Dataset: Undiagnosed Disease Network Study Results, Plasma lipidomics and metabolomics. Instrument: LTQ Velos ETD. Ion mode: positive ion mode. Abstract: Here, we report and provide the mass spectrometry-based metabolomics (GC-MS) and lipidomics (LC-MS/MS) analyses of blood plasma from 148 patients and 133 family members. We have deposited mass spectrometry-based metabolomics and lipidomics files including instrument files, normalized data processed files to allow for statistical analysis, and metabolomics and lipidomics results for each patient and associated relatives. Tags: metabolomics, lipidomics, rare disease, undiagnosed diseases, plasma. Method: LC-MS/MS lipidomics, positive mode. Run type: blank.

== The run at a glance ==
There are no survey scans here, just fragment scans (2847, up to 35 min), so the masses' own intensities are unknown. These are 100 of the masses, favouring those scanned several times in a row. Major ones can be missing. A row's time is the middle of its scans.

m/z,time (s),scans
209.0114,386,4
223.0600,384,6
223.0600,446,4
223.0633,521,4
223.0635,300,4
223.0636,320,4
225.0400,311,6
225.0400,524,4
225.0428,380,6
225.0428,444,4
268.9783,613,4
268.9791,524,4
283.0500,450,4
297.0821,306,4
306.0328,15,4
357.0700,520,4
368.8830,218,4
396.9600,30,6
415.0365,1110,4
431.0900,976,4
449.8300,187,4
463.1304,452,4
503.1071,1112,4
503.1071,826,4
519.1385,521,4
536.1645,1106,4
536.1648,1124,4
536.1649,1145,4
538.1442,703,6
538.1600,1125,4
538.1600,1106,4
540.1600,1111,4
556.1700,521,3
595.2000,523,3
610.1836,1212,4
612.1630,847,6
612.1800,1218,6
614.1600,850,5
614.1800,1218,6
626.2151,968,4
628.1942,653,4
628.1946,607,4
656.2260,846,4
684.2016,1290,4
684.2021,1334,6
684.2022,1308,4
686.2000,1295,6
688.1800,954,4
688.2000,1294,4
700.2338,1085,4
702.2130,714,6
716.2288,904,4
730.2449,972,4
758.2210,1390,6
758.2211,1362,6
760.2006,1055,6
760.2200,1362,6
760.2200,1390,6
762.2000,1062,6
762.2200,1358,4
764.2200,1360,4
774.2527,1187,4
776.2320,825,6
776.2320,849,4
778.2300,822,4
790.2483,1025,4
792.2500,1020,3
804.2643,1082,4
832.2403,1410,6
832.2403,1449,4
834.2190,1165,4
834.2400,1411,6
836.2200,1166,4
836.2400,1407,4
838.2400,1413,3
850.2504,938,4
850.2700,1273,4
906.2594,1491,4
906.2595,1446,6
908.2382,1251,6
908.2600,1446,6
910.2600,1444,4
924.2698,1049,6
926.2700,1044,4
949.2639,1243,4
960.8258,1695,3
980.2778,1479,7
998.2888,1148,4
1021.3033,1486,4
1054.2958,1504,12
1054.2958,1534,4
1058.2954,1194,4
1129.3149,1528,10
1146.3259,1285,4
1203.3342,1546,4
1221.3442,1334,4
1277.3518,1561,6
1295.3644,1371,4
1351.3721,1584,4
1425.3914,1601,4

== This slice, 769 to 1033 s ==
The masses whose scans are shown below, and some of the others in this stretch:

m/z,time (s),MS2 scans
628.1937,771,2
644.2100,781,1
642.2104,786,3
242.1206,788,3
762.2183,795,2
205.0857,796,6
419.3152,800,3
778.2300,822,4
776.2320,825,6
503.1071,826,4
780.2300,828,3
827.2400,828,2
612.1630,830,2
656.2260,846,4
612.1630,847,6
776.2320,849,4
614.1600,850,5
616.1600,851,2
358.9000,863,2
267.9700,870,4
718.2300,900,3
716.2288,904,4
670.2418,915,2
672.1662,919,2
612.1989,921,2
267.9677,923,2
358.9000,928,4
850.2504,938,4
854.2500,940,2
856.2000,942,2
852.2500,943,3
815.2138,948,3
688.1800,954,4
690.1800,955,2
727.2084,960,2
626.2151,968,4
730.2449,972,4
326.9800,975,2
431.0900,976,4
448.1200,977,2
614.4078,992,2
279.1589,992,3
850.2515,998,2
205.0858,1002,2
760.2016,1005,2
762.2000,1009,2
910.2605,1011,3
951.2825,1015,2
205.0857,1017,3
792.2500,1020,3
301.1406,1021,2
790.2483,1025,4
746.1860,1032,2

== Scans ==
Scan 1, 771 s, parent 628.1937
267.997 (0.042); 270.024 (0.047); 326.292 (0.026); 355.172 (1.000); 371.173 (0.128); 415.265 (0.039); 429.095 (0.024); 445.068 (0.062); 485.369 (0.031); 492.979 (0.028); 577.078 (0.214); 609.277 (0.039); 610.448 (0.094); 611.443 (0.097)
Likely siloxane background ion. This scan alone may not settle the call.

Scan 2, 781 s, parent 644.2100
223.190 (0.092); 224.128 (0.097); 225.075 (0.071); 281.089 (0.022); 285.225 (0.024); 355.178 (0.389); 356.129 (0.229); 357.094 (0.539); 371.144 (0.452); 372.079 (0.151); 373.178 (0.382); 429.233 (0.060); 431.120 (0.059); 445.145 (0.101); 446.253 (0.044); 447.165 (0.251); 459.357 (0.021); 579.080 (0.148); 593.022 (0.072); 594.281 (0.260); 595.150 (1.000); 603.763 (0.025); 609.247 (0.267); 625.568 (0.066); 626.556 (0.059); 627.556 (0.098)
Formula candidates: C35H34NO11+ 0.12.

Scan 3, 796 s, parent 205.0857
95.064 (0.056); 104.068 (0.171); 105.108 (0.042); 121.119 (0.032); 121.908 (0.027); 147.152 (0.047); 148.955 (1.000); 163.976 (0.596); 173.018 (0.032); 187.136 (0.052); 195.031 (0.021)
Best ion formula, uncertain: C12H13O3+. This scan alone may not settle the call. Much of the strong signal is not assigned to this ion.

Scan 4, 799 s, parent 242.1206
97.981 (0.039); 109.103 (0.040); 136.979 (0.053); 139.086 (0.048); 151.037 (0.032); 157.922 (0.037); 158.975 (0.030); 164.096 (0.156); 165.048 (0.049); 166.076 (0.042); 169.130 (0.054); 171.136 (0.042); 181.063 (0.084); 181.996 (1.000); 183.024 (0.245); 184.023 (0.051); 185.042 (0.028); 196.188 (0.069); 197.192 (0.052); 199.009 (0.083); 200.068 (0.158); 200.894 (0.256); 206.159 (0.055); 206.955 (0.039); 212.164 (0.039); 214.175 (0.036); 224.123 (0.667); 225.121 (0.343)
Best ion formula, uncertain: C12H20NO2S+. This scan alone may not settle the call. Much of the strong signal is not assigned to this ion.

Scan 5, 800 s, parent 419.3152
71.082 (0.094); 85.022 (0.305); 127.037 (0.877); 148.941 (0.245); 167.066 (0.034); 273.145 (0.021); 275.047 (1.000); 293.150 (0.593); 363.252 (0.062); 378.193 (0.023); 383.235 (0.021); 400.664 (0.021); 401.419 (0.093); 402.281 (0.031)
Best ion formula, uncertain: C26H43O4+. Much of the strong signal is not assigned to this ion.

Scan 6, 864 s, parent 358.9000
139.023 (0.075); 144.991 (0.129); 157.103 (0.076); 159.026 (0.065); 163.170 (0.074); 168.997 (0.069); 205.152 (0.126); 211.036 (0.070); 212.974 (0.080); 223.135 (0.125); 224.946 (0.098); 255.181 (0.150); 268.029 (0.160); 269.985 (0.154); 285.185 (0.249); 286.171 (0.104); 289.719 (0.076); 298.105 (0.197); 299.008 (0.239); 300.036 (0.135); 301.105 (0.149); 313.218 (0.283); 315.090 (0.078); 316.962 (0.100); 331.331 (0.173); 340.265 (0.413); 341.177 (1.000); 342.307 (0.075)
Likely inorganic or metal-containing ion. This scan alone may not settle the call.

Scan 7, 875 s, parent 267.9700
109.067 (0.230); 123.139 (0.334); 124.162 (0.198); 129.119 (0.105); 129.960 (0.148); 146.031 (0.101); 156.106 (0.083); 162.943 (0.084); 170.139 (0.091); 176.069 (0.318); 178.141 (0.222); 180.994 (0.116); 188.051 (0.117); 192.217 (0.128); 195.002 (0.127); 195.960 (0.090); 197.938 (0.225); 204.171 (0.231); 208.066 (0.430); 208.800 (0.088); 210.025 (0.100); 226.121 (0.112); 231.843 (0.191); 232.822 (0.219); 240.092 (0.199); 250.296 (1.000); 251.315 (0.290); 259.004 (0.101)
Likely inorganic or metal-containing ion. This scan alone may not settle the call.

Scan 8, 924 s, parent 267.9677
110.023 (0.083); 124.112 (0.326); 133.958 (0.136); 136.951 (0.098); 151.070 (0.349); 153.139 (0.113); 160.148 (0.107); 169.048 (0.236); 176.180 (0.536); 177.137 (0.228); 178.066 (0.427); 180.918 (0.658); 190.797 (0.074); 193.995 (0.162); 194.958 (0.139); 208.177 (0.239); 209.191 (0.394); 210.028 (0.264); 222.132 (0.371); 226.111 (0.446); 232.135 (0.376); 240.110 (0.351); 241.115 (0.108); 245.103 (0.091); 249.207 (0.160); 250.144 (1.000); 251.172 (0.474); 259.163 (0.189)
Not annotated.

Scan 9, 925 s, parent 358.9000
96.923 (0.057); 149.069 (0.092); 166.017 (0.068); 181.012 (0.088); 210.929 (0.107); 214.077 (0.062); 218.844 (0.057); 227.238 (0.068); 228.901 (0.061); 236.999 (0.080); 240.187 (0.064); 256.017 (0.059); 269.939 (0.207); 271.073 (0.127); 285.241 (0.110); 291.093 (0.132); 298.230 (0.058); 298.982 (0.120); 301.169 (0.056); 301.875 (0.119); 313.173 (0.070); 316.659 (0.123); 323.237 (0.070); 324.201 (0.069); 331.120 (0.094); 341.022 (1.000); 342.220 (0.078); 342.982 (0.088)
Likely inorganic or metal-containing ion. This scan alone may not settle the call.

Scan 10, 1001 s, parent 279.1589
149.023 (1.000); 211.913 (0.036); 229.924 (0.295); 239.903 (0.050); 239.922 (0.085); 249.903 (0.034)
Tentatively Dibutyl phthalate, CCCCOC(=O)c1ccccc1C(=O)OCCCC or a related isomer (C16H22O4, [M+H]+).

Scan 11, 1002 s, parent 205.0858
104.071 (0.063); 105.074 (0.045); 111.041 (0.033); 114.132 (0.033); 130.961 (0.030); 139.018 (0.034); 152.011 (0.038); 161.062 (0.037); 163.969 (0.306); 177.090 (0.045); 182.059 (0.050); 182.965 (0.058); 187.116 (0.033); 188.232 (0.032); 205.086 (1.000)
Best ion formula, uncertain: C12H13O3+. This scan alone may not settle the call.

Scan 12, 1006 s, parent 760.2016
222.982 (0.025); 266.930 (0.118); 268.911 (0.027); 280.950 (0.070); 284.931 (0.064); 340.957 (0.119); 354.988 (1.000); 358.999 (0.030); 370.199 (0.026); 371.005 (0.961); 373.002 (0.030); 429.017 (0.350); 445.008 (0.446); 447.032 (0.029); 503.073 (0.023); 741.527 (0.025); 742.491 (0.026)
Likely siloxane background ion. This scan alone may not settle the call.

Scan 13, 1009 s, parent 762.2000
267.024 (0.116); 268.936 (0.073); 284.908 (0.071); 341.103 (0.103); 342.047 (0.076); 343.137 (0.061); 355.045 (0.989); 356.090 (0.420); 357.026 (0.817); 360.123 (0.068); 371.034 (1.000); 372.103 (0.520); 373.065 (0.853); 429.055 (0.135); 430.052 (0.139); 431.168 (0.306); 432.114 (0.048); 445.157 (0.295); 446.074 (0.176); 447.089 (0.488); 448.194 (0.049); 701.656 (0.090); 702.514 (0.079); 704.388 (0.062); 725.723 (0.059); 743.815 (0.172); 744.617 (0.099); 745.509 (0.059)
Likely siloxane background ion. This scan alone may not settle the call.

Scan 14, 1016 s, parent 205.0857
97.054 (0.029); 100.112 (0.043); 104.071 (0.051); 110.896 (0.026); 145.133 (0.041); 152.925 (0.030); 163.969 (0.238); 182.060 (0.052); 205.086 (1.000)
Best ion formula, uncertain: C12H13O3+. This scan alone may not settle the call.

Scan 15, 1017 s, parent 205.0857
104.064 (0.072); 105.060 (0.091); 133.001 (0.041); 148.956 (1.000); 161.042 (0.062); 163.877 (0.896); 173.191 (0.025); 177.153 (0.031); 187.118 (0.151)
Best ion formula, uncertain: C12H13O3+. This scan alone may not settle the call. Much of the strong signal is not assigned to this ion.

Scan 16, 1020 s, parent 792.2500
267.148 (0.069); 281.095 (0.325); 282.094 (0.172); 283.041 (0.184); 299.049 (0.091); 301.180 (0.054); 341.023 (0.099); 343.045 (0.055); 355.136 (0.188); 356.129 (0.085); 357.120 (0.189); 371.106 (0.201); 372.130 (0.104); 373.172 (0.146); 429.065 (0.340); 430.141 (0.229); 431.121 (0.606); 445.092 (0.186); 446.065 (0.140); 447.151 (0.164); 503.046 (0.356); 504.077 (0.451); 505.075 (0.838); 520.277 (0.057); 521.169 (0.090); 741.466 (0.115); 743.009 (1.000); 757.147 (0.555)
Likely siloxane background ion. This scan alone may not settle the call.

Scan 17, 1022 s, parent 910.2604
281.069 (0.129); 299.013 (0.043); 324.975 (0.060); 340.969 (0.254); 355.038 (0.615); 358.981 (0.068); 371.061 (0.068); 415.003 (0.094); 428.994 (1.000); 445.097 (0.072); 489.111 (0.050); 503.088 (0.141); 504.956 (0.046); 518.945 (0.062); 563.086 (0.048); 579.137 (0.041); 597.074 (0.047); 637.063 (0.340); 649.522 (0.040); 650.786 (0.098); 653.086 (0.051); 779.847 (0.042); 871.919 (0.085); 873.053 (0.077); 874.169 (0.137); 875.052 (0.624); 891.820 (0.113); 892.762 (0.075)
Likely siloxane background ion. This scan alone may not settle the call.

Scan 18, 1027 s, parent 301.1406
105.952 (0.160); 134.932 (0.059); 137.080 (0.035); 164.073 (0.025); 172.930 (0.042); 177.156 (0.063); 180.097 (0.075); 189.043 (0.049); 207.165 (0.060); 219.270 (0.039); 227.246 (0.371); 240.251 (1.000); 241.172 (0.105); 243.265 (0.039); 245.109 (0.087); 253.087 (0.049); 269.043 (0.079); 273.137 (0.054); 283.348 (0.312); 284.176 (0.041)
Ion formula C16H22NaO4+; adduct and structure open. This ion alone may not settle the call. Much of the strong signal is not assigned to this ion.

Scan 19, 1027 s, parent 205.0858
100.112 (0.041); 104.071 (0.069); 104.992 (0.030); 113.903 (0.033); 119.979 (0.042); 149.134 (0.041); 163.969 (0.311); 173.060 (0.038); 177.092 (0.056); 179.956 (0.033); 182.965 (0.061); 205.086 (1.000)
Neutral losses: CO to 177.092, CH4O to 173.060. Best ion formula, uncertain: C12H13O3+. This scan alone may not settle the call.

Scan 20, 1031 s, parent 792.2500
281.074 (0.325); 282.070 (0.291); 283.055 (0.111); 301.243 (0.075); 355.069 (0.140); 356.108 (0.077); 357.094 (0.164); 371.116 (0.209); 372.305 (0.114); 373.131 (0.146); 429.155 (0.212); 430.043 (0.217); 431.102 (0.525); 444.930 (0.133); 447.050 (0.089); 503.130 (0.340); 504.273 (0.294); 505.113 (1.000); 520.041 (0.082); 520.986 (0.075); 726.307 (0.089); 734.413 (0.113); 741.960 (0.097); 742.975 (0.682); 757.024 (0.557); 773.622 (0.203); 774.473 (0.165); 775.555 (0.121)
Likely siloxane background ion. This scan alone may not settle the call.

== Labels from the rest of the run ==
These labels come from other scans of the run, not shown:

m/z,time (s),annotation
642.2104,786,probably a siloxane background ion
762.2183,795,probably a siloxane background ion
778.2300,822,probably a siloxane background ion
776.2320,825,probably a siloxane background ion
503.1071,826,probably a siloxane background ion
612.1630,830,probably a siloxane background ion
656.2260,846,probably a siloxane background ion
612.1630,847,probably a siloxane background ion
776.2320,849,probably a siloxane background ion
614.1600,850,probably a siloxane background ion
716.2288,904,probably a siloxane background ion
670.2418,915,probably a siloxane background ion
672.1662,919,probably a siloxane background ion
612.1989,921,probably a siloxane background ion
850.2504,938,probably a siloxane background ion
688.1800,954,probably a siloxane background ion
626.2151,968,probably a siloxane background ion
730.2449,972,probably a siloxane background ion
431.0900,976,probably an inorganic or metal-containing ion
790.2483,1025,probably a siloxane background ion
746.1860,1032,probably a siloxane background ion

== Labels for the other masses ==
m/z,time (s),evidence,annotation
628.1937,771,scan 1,probably a siloxane background ion
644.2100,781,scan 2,unknown
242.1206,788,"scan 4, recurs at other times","tentatively C12H20NO2S+ (the spectrum may be mixed) (perhaps background, or a peak's tail)"
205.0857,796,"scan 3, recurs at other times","tentatively C12H13O3+ (the spectrum may be mixed) (perhaps background, or a peak's tail)"
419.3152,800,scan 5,tentatively C26H43O4+ (the spectrum may be mixed)
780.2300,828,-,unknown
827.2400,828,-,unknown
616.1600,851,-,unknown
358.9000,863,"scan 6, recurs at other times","probably an inorganic or metal-containing ion (perhaps background, or a peak's tail)"
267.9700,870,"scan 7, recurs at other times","probably an inorganic or metal-containing ion (perhaps background, or a peak's tail)"
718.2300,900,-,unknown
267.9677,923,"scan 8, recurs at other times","unknown (perhaps background, or a peak's tail)"
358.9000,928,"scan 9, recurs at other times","probably an inorganic or metal-containing ion (perhaps background, or a peak's tail)"
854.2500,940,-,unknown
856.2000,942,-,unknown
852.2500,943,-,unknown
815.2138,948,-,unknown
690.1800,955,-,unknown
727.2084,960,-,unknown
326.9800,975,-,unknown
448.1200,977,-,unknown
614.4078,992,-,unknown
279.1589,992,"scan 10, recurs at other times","tentatively Dibutyl phthalate or an isomer, C16H22O4 [M+H]+, usually a lab contaminant (perhaps background, or a peak's tail)"
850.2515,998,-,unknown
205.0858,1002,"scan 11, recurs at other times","tentatively C12H13O3+ (perhaps background, or a peak's tail)"
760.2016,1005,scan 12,probably a siloxane background ion
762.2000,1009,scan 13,probably a siloxane background ion
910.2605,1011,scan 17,probably a siloxane background ion
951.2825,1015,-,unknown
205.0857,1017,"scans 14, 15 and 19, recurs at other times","tentatively C12H13O3+ (perhaps background, or a peak's tail)"
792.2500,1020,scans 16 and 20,probably a siloxane background ion
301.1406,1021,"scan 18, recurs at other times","probably C16H22NaO4+ (the spectrum may be mixed) (perhaps background, or a peak's tail)"